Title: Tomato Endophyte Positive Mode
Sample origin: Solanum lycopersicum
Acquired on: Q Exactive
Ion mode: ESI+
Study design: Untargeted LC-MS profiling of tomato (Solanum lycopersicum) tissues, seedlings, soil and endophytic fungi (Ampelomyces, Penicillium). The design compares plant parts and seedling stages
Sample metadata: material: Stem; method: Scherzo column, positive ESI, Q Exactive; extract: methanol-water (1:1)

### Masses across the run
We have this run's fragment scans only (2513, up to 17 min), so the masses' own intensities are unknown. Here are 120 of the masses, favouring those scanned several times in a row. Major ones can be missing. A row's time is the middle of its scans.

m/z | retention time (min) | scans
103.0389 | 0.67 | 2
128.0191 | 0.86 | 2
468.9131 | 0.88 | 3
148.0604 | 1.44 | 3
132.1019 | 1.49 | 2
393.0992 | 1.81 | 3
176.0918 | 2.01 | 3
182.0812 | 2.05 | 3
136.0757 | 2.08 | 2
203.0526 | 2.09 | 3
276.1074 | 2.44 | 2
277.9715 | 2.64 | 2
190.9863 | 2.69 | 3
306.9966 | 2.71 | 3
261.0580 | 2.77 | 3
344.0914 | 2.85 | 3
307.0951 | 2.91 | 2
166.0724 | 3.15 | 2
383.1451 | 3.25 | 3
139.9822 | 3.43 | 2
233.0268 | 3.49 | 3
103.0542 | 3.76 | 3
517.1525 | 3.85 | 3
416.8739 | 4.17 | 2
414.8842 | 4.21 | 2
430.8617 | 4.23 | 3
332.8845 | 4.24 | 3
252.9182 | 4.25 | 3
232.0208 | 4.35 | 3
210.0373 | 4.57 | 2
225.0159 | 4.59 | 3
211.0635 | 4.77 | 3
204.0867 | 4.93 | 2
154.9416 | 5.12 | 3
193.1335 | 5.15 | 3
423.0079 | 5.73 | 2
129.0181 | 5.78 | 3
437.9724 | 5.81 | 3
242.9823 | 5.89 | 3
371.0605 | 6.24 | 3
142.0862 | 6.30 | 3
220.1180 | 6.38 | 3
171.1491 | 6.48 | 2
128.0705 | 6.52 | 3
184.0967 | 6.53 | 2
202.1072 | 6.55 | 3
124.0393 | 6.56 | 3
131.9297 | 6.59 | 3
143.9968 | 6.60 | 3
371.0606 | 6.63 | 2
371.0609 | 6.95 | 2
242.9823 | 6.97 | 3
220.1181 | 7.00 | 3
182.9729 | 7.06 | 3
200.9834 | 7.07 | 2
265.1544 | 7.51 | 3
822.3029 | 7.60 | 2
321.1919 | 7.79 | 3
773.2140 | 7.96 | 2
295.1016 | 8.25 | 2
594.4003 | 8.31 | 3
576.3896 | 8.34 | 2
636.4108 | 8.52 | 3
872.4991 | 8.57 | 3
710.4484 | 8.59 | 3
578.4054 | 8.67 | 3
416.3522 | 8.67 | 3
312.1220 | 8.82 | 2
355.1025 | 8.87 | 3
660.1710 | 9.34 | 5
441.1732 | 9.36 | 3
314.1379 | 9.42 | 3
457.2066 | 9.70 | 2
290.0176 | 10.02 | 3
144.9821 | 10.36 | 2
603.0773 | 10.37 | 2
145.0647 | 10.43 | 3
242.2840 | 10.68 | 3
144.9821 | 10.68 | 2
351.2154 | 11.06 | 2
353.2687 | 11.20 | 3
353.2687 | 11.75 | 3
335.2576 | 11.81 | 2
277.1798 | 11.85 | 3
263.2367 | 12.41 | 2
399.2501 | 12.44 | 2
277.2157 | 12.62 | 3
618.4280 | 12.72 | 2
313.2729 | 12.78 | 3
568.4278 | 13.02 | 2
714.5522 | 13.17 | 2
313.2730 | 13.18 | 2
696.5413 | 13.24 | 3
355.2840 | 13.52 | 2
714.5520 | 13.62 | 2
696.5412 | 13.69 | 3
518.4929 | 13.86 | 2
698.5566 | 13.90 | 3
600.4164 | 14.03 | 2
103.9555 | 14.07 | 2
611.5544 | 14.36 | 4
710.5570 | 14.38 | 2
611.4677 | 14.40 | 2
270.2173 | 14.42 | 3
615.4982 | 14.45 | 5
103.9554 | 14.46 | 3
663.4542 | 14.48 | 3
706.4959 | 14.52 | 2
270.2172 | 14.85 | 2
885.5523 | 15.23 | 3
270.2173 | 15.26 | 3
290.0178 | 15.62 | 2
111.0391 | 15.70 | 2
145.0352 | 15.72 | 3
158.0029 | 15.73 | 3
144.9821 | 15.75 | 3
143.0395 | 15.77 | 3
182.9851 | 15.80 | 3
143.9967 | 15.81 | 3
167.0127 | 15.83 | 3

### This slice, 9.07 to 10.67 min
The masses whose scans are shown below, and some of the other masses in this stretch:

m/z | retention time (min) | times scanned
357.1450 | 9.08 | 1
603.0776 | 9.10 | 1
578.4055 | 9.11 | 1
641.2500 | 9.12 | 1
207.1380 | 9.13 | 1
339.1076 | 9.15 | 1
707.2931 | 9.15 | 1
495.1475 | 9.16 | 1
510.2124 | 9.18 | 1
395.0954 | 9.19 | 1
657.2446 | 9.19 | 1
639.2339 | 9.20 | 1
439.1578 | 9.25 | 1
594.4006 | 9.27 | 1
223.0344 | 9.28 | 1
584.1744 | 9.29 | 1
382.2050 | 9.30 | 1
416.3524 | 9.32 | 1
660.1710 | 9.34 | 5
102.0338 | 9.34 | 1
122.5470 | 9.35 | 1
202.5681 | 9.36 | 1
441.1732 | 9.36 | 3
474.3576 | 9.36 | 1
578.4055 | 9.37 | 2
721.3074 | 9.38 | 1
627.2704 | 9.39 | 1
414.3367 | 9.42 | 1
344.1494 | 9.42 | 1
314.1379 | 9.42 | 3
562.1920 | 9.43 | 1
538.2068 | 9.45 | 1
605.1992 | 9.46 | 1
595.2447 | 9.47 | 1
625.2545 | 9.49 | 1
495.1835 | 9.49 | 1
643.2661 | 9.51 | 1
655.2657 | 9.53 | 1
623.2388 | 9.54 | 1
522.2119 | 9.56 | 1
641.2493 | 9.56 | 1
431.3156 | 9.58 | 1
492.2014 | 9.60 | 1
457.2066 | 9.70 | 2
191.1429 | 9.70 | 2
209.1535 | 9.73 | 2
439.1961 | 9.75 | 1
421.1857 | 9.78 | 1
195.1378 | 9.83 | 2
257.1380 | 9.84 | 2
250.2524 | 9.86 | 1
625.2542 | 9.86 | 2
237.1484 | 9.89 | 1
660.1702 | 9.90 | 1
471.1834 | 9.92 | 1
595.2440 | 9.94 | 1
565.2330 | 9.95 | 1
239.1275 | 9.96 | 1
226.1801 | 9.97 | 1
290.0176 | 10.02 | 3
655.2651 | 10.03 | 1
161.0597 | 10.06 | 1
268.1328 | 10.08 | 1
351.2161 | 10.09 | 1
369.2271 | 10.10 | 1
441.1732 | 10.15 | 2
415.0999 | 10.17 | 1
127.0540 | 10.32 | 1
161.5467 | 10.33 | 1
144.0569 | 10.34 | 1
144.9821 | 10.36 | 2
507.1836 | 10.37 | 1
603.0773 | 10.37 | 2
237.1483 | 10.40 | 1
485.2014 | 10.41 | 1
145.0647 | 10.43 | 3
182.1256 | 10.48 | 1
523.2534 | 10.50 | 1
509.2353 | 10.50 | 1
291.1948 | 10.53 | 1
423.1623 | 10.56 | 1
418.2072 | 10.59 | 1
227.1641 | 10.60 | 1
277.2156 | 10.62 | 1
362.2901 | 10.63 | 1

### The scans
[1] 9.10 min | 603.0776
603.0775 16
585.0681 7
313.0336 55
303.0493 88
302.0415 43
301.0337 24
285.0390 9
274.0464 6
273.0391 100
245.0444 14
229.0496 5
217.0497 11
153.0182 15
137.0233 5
The ion is C30H19O14+. Likely class: Flavonoids.
Annotated peaks: 137.0233 C7H5O3+; 153.0182 C7H5O4+; 217.0497 C12H9O4+; 229.0496 C13H9O4+; 245.0444 C13H9O5+; 273.0391 C14H9O6+; 285.0390 C15H9O6+; 301.0337 C15H9O7+; 302.0415 C15H10O7+•; 303.0493 C15H11O7+; 313.0336 C16H9O7+; 585.0681 C30H17O13+ (loss of H2O); 603.0775 C30H19O14+ precursor

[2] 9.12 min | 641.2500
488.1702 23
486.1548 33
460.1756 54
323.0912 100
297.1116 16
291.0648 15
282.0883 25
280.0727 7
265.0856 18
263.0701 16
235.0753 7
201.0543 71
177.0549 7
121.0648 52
Ion C36H37N2O9+, likely [M+H]+ of C36H36N2O9; structure open.
Annotated peaks: 121.0648 C8H9O+; 177.0549 C10H9O3+; 201.0543 C12H9O3+; 235.0753 C16H11O2+; 263.0701 C17H11O3+; 265.0856 C17H13O3+; 282.0883 C17H14O4+•; 291.0648 C18H11O4+; 297.1116 C18H17O4+; 323.0912 C19H15O5+; 460.1756 C27H26NO6+ (loss of C9H11NO3); 486.1548 C28H24NO7+ (loss of C8H13NO2); 488.1702 C28H26NO7+ (loss of C8H11NO2)

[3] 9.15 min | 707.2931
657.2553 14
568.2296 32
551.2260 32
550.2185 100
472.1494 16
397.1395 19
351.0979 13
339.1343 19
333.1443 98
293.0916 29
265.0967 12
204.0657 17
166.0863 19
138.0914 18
Ion C36H43N4O11+, likely [M+H]+ of C36H42N4O11; structure open. Likely class: Tetrapyrroles and derivatives.
Annotated peaks: 138.0914 C8H12NO+; 166.0863 C9H12NO2+; 204.0657 C11H10NO3+; 265.0967 C16H13N2O2+; 293.0916 C17H13N2O3+; 333.1443 C17H21N2O5+; 339.1343 C19H19N2O4+; 351.0979 C19H15N2O5+; 397.1395 C21H21N2O6+; 472.1494 C26H22N3O6+; 550.2185 C29H32N3O8+ (loss of C7H11NO3); 568.2296 C29H34N3O9+ (loss of C7H9NO2); 657.2553 C35H37N4O9+

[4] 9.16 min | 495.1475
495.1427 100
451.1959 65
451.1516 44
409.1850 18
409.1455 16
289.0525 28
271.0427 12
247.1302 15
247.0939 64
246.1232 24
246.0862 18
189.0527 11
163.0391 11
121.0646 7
Low-mass fragments fit 121.0646 C8H9O+.

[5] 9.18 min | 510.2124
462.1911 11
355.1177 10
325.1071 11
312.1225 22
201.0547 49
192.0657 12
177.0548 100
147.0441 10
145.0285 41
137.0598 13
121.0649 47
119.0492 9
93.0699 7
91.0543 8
[M+H]+ of C28H31NO8, probably Erythro-canabisine H, COc1cc(C(O)C(CO)Oc2ccc(C=CC(=O)NCCc3ccc(O)cc3)cc2OC)ccc1O. Likely class: Lignan glycosides.
Annotated peaks: 91.0543 C7H7+ benzyl/tropylium; 93.0699 C7H9+; 119.0492 C8H7O+; 121.0649 C8H9O+; 137.0598 C8H9O2+; 145.0285 C9H5O2+; 147.0441 C9H7O2+ coumaroyl acylium; 177.0548 C10H9O3+ feruloyl acylium; 192.0657 C10H10NO3+; 201.0547 C12H9O3+; 312.1225 C18H18NO4+ (loss of C10H14O4); 325.1071 C19H17O5+ (loss of C9H15NO3); 355.1177 C20H19O6+ (loss of C8H13NO2); 462.1911 C27H28NO6+ (loss of CH4O2)
Structure candidates for C28H31NO8 [M+H]+, most likely first: Erythro-canabisine H, COc1cc(C(O)C(CO)Oc2ccc(C=CC(=O)NCCc3ccc(O)cc3)cc2OC)ccc1O, p=74%; something else, p=26%

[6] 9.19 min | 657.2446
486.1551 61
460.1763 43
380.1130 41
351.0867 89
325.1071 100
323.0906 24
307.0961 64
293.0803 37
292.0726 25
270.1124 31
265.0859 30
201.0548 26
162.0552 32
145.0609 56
Ion C36H37N2O10+, likely [M+H]+ of C36H36N2O10; structure open.
Annotated peaks: 145.0609 C5H9N2O3+; 162.0552 C9H8NO2+; 201.0548 C12H9O3+; 265.0859 C17H13O3+; 270.1124 C16H16NO3+; 292.0726 C18H12O4+•; 293.0803 C18H13O4+; 307.0961 C19H15O4+; 323.0906 C19H15O5+; 325.1071 C19H17O5+; 351.0867 C20H15O6+; 380.1130 C21H18NO6+; 460.1763 C27H26NO6+ (loss of C9H11NO4); 486.1551 C28H24NO7+ (loss of C8H13NO3)
Structure candidates for C36H36N2O10 [M+H]+, most likely first: COc1cc(C2Oc3c(OC)cc(C=CC(=O)NCC(O)c4ccc(O)cc4)cc3C2C(=O)NCC(O)c2ccc(O)cc2)ccc1O (in silico), p=17%; something else, p=83%

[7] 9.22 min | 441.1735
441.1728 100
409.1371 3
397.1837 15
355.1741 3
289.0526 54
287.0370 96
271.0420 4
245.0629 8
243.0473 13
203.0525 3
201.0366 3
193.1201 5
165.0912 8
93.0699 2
Ion C19H30NaO10+, likely [M+Na]+ of C19H30O10; structure open.
Annotated peaks: 165.0912 C10H13O2+; 193.1201 C10H18NaO2+; 243.0473 C8H12NaO7+ (loss of C11H18O3); 245.0629 C8H14NaO7+ (loss of C11H16O3); 271.0420 C9H12NaO8+ (loss of C10H18O2); 287.0370 C9H12NaO9+ (loss of C10H18O); 289.0526 C9H14NaO9+ (loss of C10H16O); 397.1837 C18H30NaO8+ (loss of CO2); 441.1728 C19H30NaO10+ precursor

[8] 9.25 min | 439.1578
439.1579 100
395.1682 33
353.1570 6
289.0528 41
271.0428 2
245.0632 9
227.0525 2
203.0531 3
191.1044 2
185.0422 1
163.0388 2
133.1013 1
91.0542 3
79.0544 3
Ion C19H28NaO10+, likely [M+Na]+ of C19H28O10; structure open.
Annotated peaks: 79.0544 C6H7+; 91.0542 C7H7+; 163.0388 C9H7O3+; 191.1044 C10H16NaO2+; 203.0531 C6H12NaO6+; 227.0525 C8H12NaO6+; 245.0632 C8H14NaO7+ (loss of C11H14O3); 271.0428 C9H12NaO8+ (loss of C10H16O2); 289.0528 C9H14NaO9+ (loss of C10H14O); 353.1570 C16H26NaO7+ (loss of C3H2O3); 395.1682 C18H28NaO8+ (loss of CO2); 439.1579 C19H28NaO10+ precursor

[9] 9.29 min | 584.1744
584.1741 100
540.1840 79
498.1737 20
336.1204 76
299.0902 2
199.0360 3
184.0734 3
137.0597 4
Ion C27H31NNaO12+, likely [M+Na]+ of C27H31NO12; structure open. Likely class: Organooxygen compounds.
Annotated peaks: 137.0597 C8H9O2+; 336.1204 C18H19NNaO4+; 498.1737 C24H29NNaO9+ (loss of C3H2O3); 540.1840 C26H31NNaO10+ (loss of CO2); 584.1741 C27H31NNaO12+ precursor
Structure candidates for C27H31NO12 [M+Na]+, most likely first: COc1cc(C=CC(=O)NCCc2ccc(O)cc2)ccc1OC1OC(COC(=O)CC(=O)O)C(O)C(O)C1O (in silico), p=11%; COc1cc(C=CC(=O)NCCc2ccc(OC3OC(COC(=O)CC(=O)O)C(O)C(O)C3O)cc2)ccc1O (in silico), p=6%; something else, p=83%

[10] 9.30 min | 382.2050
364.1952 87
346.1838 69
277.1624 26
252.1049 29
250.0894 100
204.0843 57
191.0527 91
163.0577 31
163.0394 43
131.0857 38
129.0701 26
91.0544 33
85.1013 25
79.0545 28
Tentative composition C20H32NO4S+.
Annotated peaks: 79.0545 C6H7+; 85.1013 C6H13+; 91.0544 C7H7+; 129.0701 C10H9+; 131.0857 C10H11+; 163.0394 C9H7O3+; 163.0577 C10H11S+; 191.0527 C11H11OS+ (loss of C9H21NO3); 204.0843 C12H14NS+ (loss of C8H18O4); 250.0894 C13H16NO2S+ (loss of C7H16O2); 252.1049 C13H18NO2S+ (loss of C7H14O2); 277.1624 C17H25OS+ (loss of C3H7NO3); 346.1838 C20H28NO2S+ (loss of 2 H2O); 364.1952 C20H30NO3S+ (loss of H2O)

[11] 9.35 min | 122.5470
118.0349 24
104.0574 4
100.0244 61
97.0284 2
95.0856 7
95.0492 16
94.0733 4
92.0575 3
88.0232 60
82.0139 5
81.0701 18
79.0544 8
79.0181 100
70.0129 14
Unassigned.

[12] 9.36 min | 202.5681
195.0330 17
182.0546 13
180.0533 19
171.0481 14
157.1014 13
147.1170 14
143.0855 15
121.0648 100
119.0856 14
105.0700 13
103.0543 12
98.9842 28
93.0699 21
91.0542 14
Unassigned.

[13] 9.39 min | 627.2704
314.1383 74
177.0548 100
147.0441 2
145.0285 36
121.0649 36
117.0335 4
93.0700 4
The ion is C36H39N2O8+. Likely class: Phenols.
Annotated peaks: 117.0335 C8H5O+; 121.0649 C8H9O+; 145.0285 C9H5O2+; 177.0548 C10H9O3+; 314.1383 C18H20NO4+

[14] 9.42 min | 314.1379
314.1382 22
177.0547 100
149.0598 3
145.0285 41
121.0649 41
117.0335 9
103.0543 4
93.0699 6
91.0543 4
Neutral formula C18H19NO4 ([M+H]+); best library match feruloyltyramine, SMILES COc1cc(C=CC(=O)NCCc2ccc(O)cc2)ccc1O. No standard was run, so an isomer is possible. Belongs to Benzenoids > Phenols.
Annotated peaks: 91.0543 C7H7+ benzyl/tropylium; 93.0699 C7H9+; 103.0543 C8H7+; 117.0335 C8H5O+ (loss of C10H15NO3); 121.0649 C8H9O+ (loss of C10H11NO3); 145.0285 C9H5O2+ (loss of C9H15NO2); 149.0598 C9H9O2+ (loss of C9H11NO2); 177.0547 C10H9O3+ feruloyl acylium; 314.1382 C18H20NO4+ precursor

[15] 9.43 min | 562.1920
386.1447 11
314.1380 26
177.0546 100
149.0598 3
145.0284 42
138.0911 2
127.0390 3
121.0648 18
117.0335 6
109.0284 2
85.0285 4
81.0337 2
Ion C27H32NO12+, likely [M+H]+ of C27H31NO12; structure open. Likely class: Organooxygen compounds.
Annotated peaks: 85.0285 C4H5O2+; 117.0335 C8H5O+; 121.0648 C8H9O+; 145.0284 C9H5O2+; 177.0546 C10H9O3+; 314.1380 C18H20NO4+; 386.1447 C17H24NO9+ (loss of C10H8O3)

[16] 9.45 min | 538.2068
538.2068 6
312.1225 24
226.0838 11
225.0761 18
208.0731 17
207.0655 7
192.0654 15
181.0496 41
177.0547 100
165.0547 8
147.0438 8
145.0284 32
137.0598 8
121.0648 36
Ion C29H32NO9+, likely [M+H]+ of C29H31NO9; structure open.
Annotated peaks: 121.0648 C8H9O+; 137.0598 C8H9O2+; 145.0284 C9H5O2+; 147.0438 C9H7O2+; 165.0547 C9H9O3+; 177.0547 C10H9O3+; 181.0496 C9H9O4+; 192.0654 C10H10NO3+; 207.0655 C11H11O4+; 208.0731 C11H12O4+•; 225.0761 C11H13O5+; 226.0838 C11H14O5+•; 312.1225 C18H18NO4+; 538.2068 C29H32NO9+ precursor
Structure candidates for C29H31NO9 [M+H]+, most likely first: COc1cc(C=CC(=O)NCCc2ccc(O)cc2)ccc1OC(CO)C(=O)c1cc(OC)c(O)c(OC)c1 (in silico), p=22%; something else, p=78%

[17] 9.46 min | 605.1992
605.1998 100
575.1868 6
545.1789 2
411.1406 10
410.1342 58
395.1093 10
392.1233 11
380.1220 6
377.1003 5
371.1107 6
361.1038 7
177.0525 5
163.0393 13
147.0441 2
Ion C31H34NaO11+, likely [M+Na]+ of C31H34O11; structure open. Likely class: 2-arylbenzofuran flavonoids.
Annotated peaks: 163.0393 C9H7O3+; 177.0525 C8H10NaO3+; 361.1038 C20H18NaO5+; 371.1107 C18H20NaO7+; 377.1003 C20H18NaO6+; 380.1220 C20H21NaO6+•; 392.1233 C21H21NaO6+•; 395.1093 C20H20NaO7+; 410.1342 C21H23NaO7+•; 411.1406 C21H24NaO7+ (loss of C10H10O4); 545.1789 C29H30NaO9+ (loss of C2H4O2); 575.1868 C30H32NaO10+ (loss of CH2O); 605.1998 C31H34NaO11+ precursor
Structure candidates for C31H34O11 [M+Na]+, most likely first: COc1cc(C(=O)C(CO)Oc2c(OC)cc(C3Oc4c(OC)cc(C=CCO)cc4C3CO)cc2OC)ccc1O (in silico), p=18%; something else, p=82%

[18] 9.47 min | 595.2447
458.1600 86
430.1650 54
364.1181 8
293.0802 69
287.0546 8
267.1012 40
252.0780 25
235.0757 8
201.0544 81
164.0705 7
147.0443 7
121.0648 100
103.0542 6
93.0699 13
Ion C35H35N2O7+, likely [M+H]+ of C35H34N2O7; structure open. Likely class: Aryltetralin lignans.
Annotated peaks: 93.0699 C7H9+; 103.0542 C8H7+; 121.0648 C8H9O+; 147.0443 C9H7O2+; 164.0705 C9H10NO2+; 201.0544 C12H9O3+; 235.0757 C16H11O2+; 252.0780 C16H12O3+•; 267.1012 C17H15O3+; 287.0546 C15H11O6+; 293.0802 C18H13O4+; 364.1181 C21H18NO5+; 430.1650 C26H24NO5+ (loss of C9H11NO2); 458.1600 C27H24NO6+ (loss of C8H11NO)

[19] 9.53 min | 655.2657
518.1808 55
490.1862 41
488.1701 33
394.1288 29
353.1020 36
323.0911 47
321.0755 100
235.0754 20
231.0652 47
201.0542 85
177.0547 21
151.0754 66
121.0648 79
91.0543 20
Ion C37H39N2O9+, likely [M+H]+ of C37H38N2O9; structure open.
Annotated peaks: 91.0543 C7H7+; 121.0648 C8H9O+; 151.0754 C9H11O2+; 177.0547 C10H9O3+; 201.0542 C12H9O3+; 231.0652 C13H11O4+; 235.0754 C16H11O2+; 321.0755 C19H13O5+; 323.0911 C19H15O5+; 353.1020 C20H17O6+; 394.1288 C22H20NO6+; 488.1701 C28H26NO7+ (loss of C9H13NO2); 490.1862 C28H28NO7+ (loss of C9H11NO2); 518.1808 C29H28NO8+ (loss of C8H11NO)

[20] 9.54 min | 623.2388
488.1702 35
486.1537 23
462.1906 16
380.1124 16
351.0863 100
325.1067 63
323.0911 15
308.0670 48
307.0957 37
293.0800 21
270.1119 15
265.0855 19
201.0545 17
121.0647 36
Ion C36H35N2O8+, likely [M+H]+ of C36H34N2O8; structure open. Likely class: 2-arylbenzofuran flavonoids.
Annotated peaks: 121.0647 C8H9O+; 201.0545 C12H9O3+; 265.0855 C17H13O3+; 270.1119 C16H16NO3+; 293.0800 C18H13O4+; 307.0957 C19H15O4+; 308.0670 C18H12O5+•; 323.0911 C19H15O5+; 325.1067 C19H17O5+; 351.0863 C20H15O6+; 380.1124 C21H18NO6+; 462.1906 C27H28NO6+ (loss of C9H7NO2); 486.1537 C28H24NO7+ (loss of C8H11NO); 488.1702 C28H26NO7+ (loss of C8H9NO)

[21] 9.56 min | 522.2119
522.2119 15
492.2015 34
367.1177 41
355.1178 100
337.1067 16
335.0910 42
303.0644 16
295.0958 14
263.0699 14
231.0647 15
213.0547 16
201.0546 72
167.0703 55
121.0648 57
Ion C29H32NO8+, likely [M+H]+ of C29H31NO8; structure open. Likely class: 2-arylbenzofuran flavonoids.
Annotated peaks: 121.0648 C8H9O+; 167.0703 C9H11O3+; 201.0546 C12H9O3+; 213.0547 C13H9O3+; 231.0647 C13H11O4+; 263.0699 C17H11O3+; 295.0958 C18H15O4+; 303.0644 C19H11O4+; 335.0910 C20H15O5+ (loss of C9H17NO3); 337.1067 C20H17O5+ (loss of C9H15NO3); 355.1178 C20H19O6+ (loss of C9H13NO2); 367.1177 C21H19O6+ (loss of C8H13NO2); 492.2015 C28H30NO7+ (loss of CH2O); 522.2119 C29H32NO8+ precursor
Structure candidates for C29H31NO8 [M+H]+, most likely first: COc1cc(C2Oc3c(OC)cc(C=CC(=O)NCCc4ccc(O)cc4)cc3C2CO)cc(OC)c1O (in silico), p=22%; something else, p=78%

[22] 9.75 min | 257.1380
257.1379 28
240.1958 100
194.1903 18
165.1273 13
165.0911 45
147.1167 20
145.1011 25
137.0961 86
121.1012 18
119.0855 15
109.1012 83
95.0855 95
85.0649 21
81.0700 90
The ion is C13H21O5+. Another ion of the same compound would help confirm this.
Annotated peaks: 81.0700 C6H9+ (loss of C7H12O5); 85.0649 C5H9O+ (loss of C8H12O4); 95.0855 C7H11+ (loss of C6H10O5); 109.1012 C8H13+ (loss of C5H8O5); 119.0855 C9H11+ (loss of C4H10O5); 121.1012 C9H13+ (loss of C4H8O5); 137.0961 C9H13O+ (loss of C4H8O4); 145.1011 C11H13+; 147.1167 C11H15+ (loss of C2H6O5); 165.0911 C10H13O2+ (loss of C3H8O3); 165.1273 C11H17O+ (loss of C2H4O4); 257.1379 C13H21O5+ precursor

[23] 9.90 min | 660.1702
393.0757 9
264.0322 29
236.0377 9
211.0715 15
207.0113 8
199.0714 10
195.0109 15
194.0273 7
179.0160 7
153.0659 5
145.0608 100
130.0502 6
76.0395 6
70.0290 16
Ion C26H34N3O15S+, likely [M+H]+ of C26H33N3O15S; structure open. Likely class: Carboxylic acids and derivatives.
Annotated peaks: 70.0290 C3H4NO+; 76.0395 C2H6NO2+; 130.0502 C5H8NO3+; 145.0608 C5H9N2O3+; 153.0659 C7H9N2O2+; 179.0160 C9H7O2S+; 194.0273 C9H8NO2S+; 195.0109 C9H7O3S+; 199.0714 C8H11N2O4+; 207.0113 C10H7O3S+; 211.0715 C9H11N2O4+; 236.0377 C11H10NO3S+; 264.0322 C12H10NO4S+; 393.0757 C17H17N2O7S+

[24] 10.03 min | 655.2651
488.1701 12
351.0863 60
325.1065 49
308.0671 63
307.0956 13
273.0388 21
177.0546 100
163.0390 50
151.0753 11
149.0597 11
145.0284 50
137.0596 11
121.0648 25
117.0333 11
Ion C37H39N2O9+, likely [M+H]+ of C37H38N2O9; structure open.
Annotated peaks: 117.0333 C8H5O+; 121.0648 C8H9O+; 137.0596 C8H9O2+; 145.0284 C9H5O2+; 149.0597 C9H9O2+; 151.0753 C9H11O2+; 163.0390 C9H7O3+; 177.0546 C10H9O3+; 273.0388 C14H9O6+; 307.0956 C19H15O4+; 308.0671 C18H12O5+•; 325.1065 C19H17O5+; 351.0863 C20H15O6+; 488.1701 C28H26NO7+ (loss of C9H13NO2)
Structure candidates for C37H38N2O9 [M+H]+, most likely first: COc1cc(C=C(Oc2ccc(C=CC(=O)NCCc3ccc(O)c(OC)c3)cc2OC)C(=O)NCCc2ccc(O)cc2)ccc1O (in silico), p=15%; something else, p=85%

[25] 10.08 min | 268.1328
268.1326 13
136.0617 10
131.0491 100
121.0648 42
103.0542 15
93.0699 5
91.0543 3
The ion is C17H18NO2+. Likely class: Cinnamic acids and derivatives.
Annotated peaks: 93.0699 C7H9+ (loss of C10H9NO2); 103.0542 C8H7+ (loss of C9H11NO2); 121.0648 C8H9O+ (loss of C9H9NO); 131.0491 C9H7O+ (loss of C8H11NO); 268.1326 C17H18NO2+ precursor

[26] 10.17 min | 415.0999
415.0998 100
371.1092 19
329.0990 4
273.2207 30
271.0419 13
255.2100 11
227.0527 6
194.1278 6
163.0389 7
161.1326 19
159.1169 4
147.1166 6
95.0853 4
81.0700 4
Tentative composition C19H20NaO9+.
Annotated peaks: 81.0700 C6H9+; 95.0853 C7H11+; 147.1166 C11H15+; 159.1169 C12H15+; 161.1326 C12H17+; 163.0389 C9H7O3+; 227.0527 C8H12NaO6+ (loss of C11H8O3); 271.0419 C9H12NaO8+ (loss of C10H8O); 329.0990 C16H18NaO6+ (loss of C3H2O3); 371.1092 C18H20NaO7+ (loss of CO2); 415.0998 C19H20NaO9+ precursor

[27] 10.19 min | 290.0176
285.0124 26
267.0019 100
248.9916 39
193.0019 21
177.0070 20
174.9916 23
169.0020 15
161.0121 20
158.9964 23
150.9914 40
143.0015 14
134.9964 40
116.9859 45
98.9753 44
Likely metal adduct ion.

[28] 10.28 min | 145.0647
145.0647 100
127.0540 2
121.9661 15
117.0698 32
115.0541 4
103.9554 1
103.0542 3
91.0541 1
The ion is C10H9O+.
Annotated peaks: 91.0541 C7H7+ (loss of C3H2O); 103.0542 C8H7+ (loss of C2H2O); 115.0541 C9H7+ (loss of CH2O); 117.0698 C9H9+ (loss of CO); 127.0540 C10H7+ (loss of H2O); 145.0647 C10H9O+ precursor

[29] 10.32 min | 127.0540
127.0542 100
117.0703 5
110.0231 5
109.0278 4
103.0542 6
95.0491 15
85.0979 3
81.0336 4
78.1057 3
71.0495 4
Tentative composition C10H7+. A better scan would help confirm this.

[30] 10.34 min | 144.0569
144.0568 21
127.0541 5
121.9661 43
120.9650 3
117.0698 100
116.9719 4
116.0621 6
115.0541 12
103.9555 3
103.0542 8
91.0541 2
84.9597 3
Low-mass fragments fit 127.0541 C10H7+, 115.0541 C9H7+, 103.0542 C8H7+.

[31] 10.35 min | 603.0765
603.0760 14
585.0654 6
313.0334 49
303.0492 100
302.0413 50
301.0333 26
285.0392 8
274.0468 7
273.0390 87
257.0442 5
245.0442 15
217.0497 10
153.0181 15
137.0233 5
[M+H]+ of C30H18O14; a weak lead is O=C1c2c(O)cc(O)cc2OC2(c3ccc(O)c(O)c3)Oc3ccc(-c4oc5cc(O)cc(O)c5c(=O)c4O)cc3OC12O or something close to it. Likely class: Flavonoids.
Annotated peaks: 137.0233 C7H5O3+; 153.0181 C7H5O4+; 217.0497 C12H9O4+; 245.0442 C13H9O5+; 257.0442 C14H9O5+; 273.0390 C14H9O6+; 285.0392 C15H9O6+; 301.0333 C15H9O7+; 302.0413 C15H10O7+•; 303.0492 C15H11O7+; 313.0334 C16H9O7+; 585.0654 C30H17O13+ (loss of H2O); 603.0760 C30H19O14+ precursor
Structure candidates for C30H18O14 [M+H]+, most likely first: O=C1c2c(O)cc(O)cc2OC2(c3ccc(O)c(O)c3)Oc3ccc(-c4oc5cc(O)cc(O)c5c(=O)c4O)cc3OC12O, p=32%; O=C1c2c(O)cc(O)cc2OC2(c3ccc(O)c(O)c3)Oc3cc(-c4oc5cc(O)cc(O)c5c(=O)c4O)ccc3OC12O, p=22%; something else, p=46%

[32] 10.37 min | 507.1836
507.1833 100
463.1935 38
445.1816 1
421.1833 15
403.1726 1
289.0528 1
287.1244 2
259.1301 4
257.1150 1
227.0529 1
Ion C23H32NaO11+, likely [M+Na]+ of C23H32O11; structure open.
Annotated peaks: 259.1301 C14H20NaO3+; 287.1244 C15H20NaO4+; 421.1833 C20H30NaO8+ (loss of C3H2O3); 463.1935 C22H32NaO9+ (loss of CO2); 507.1833 C23H32NaO11+ precursor

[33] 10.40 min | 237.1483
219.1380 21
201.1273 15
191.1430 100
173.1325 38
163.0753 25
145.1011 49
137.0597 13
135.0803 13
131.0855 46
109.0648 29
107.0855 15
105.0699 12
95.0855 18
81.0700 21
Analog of parthenolide (C=C1C(=O)OC2C1CCC(C)=CCCC1(C)OC21); mass difference -12.0000, -C. Formula C14H20O3, [M+H]+. The scaffold is a hypothesis.
Annotated peaks: 81.0700 C6H9+ (loss of C8H12O3); 95.0855 C7H11+ (loss of C7H10O3); 105.0699 C8H9+ (loss of C6H12O3); 107.0855 C8H11+ (loss of C6H10O3); 109.0648 C7H9O+ (loss of C7H12O2); 131.0855 C10H11+ (loss of C4H10O3); 135.0803 C9H11O+ (loss of C5H10O2); 137.0597 C8H9O2+ (loss of C6H12O); 145.1011 C11H13+ (loss of C3H8O3); 163.0753 C10H11O2+ (loss of C4H10O); 173.1325 C13H17+ (loss of CH2O2 + H2O); 191.1430 C13H19O+ (loss of CH2O2); 201.1273 C14H17O+ (loss of 2 H2O); 219.1380 C14H19O2+ (loss of H2O)

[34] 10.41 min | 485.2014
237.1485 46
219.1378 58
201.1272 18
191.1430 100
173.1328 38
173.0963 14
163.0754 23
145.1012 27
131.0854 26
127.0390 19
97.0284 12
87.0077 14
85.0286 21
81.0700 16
Appears at about the same time as scan 32, and the two masses fit one molecule, C23H32O11, as [M+Na]+ there and [M+H]+ here. The ion is then C23H33O11+.
Annotated peaks: 81.0700 C6H9+; 85.0286 C4H5O2+; 87.0077 C3H3O3+; 97.0284 C5H5O2+; 127.0390 C6H7O3+; 131.0854 C10H11+; 145.1012 C11H13+; 163.0754 C10H11O2+; 173.0963 C12H13O+; 173.1328 C13H17+; 191.1430 C13H19O+; 201.1272 C14H17O+; 219.1378 C14H19O2+; 237.1485 C14H21O3+

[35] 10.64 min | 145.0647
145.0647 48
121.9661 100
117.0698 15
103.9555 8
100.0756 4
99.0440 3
The ion is C10H9O+. Much of the strong signal is not assigned to this ion.

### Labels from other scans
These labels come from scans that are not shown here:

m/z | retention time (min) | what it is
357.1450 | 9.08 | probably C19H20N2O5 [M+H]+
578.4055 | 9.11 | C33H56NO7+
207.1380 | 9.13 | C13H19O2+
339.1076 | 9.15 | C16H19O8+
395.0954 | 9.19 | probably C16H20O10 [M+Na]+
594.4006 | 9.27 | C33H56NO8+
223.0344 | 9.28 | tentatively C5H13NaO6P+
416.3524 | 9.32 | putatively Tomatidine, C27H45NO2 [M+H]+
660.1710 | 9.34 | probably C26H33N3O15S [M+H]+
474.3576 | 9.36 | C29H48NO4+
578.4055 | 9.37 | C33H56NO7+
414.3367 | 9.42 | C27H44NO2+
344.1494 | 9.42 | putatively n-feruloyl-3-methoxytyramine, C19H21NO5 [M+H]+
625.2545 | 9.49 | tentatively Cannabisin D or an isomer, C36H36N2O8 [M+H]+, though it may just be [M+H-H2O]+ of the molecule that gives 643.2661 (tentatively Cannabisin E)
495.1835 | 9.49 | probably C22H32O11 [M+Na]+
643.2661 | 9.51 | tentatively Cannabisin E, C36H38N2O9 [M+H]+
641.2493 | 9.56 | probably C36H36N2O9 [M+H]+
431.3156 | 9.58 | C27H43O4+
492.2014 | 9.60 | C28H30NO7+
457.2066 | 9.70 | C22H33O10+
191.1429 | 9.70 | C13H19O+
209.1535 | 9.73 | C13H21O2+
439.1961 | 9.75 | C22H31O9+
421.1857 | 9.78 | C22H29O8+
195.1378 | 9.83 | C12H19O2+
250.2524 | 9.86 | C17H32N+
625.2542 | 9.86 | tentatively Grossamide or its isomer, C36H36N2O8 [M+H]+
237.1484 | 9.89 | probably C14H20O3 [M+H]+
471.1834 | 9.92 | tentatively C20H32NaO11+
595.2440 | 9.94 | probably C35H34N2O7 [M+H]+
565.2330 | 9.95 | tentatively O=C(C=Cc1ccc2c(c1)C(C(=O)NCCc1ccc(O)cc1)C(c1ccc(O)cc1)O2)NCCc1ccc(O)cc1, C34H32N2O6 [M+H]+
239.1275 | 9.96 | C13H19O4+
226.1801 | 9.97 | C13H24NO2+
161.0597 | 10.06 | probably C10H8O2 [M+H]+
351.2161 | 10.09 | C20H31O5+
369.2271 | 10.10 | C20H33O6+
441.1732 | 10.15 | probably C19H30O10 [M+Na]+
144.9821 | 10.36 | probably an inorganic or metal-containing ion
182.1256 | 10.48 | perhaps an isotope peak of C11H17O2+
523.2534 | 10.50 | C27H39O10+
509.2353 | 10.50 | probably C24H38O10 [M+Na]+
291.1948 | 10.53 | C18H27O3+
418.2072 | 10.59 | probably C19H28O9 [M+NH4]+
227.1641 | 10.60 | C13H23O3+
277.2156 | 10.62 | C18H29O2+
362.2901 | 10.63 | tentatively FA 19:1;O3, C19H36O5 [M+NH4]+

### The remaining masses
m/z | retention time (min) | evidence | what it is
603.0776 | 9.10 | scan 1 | C30H19O14+
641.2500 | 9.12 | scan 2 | probably C36H36N2O9 [M+H]+
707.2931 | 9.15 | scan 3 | probably C36H42N4O11 [M+H]+
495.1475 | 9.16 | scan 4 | unknown
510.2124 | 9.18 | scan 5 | likely Erythro-canabisine H, C28H31NO8 [M+H]+
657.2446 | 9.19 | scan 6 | probably C36H36N2O10 [M+H]+
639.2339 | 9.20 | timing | probably [M+H-H2O]+ of the molecule that gives 657.2446 (C36H36N2O10)
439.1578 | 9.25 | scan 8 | probably C19H28O10 [M+Na]+
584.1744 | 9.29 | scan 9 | probably C27H31NO12 [M+Na]+
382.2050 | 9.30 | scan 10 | tentatively C20H32NO4S+
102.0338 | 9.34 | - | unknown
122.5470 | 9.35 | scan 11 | unknown
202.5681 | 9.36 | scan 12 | unknown
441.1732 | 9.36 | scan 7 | probably C19H30O10 [M+Na]+
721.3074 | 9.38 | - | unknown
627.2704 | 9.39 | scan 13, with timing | probably [2M+H]+ of the molecule that gives 314.1379 (putatively feruloyltyramine)
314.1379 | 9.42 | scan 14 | putatively feruloyltyramine, C18H19NO4 [M+H]+
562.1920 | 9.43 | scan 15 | probably C27H31NO12 [M+H]+
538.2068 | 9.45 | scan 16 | probably C29H31NO9 [M+H]+
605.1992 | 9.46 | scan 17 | probably C31H34O11 [M+Na]+
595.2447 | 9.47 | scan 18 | probably C35H34N2O7 [M+H]+
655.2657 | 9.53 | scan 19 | probably C37H38N2O9 [M+H]+
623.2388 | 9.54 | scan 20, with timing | probably [M+H-H2O]+ of the molecule that gives 641.2493 (C36H36N2O9)
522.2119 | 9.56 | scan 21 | probably C29H31NO8 [M+H]+
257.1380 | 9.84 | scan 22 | probably C13H21O5+
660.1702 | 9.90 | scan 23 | probably C26H33N3O15S [M+H]+
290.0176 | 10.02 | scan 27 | probably a metal adduct ion
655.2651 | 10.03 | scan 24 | probably C37H38N2O9 [M+H]+
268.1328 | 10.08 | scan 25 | C17H18NO2+
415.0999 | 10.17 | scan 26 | tentatively C19H20NaO9+
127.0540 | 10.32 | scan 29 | tentatively C10H7+
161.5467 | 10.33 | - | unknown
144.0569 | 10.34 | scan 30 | unknown
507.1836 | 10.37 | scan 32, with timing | probably [M+Na]+ of the molecule that gives 485.2014 (C23H32O11)
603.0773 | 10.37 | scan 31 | tentatively O=C1c2c(O)cc(O)cc2OC2(c3ccc(O)c(O)c3)Oc3ccc(-c4oc5cc(O)cc(O)c5c(=O)c4O)cc3OC12O or an isomer, C30H18O14 [M+H]+
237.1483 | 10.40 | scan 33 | probably C14H20O3 [M+H]+
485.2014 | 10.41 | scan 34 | probably C23H32O11 [M+H]+
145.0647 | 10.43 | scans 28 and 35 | C10H9O+
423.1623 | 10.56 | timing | probably [M+Na]+ of the molecule that gives 418.2072 (C19H28O9)

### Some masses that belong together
- At 9.19 min, 2 masses probably come from one molecule, C36H36N2O10: 657.2446 [M+H]+ and 639.2339 [M+H-H2O]+.
- At 9.42 min, 2 masses probably come from one molecule, putatively feruloyltyramine (C18H19NO4): 314.1379 [M+H]+ and 627.2704 [2M+H]+.
- At 9.56 min, 2 masses probably come from one molecule, C36H36N2O9: 641.2493 [M+H]+ and 623.2388 [M+H-H2O]+.
- At 10.41 min, 2 masses probably come from one molecule, C23H32O11: 485.2014 [M+H]+ and 507.1836 [M+Na]+.
- At 10.59 min, 2 masses probably come from one molecule, C19H28O9: 418.2072 [M+NH4]+ and 423.1623 [M+Na]+.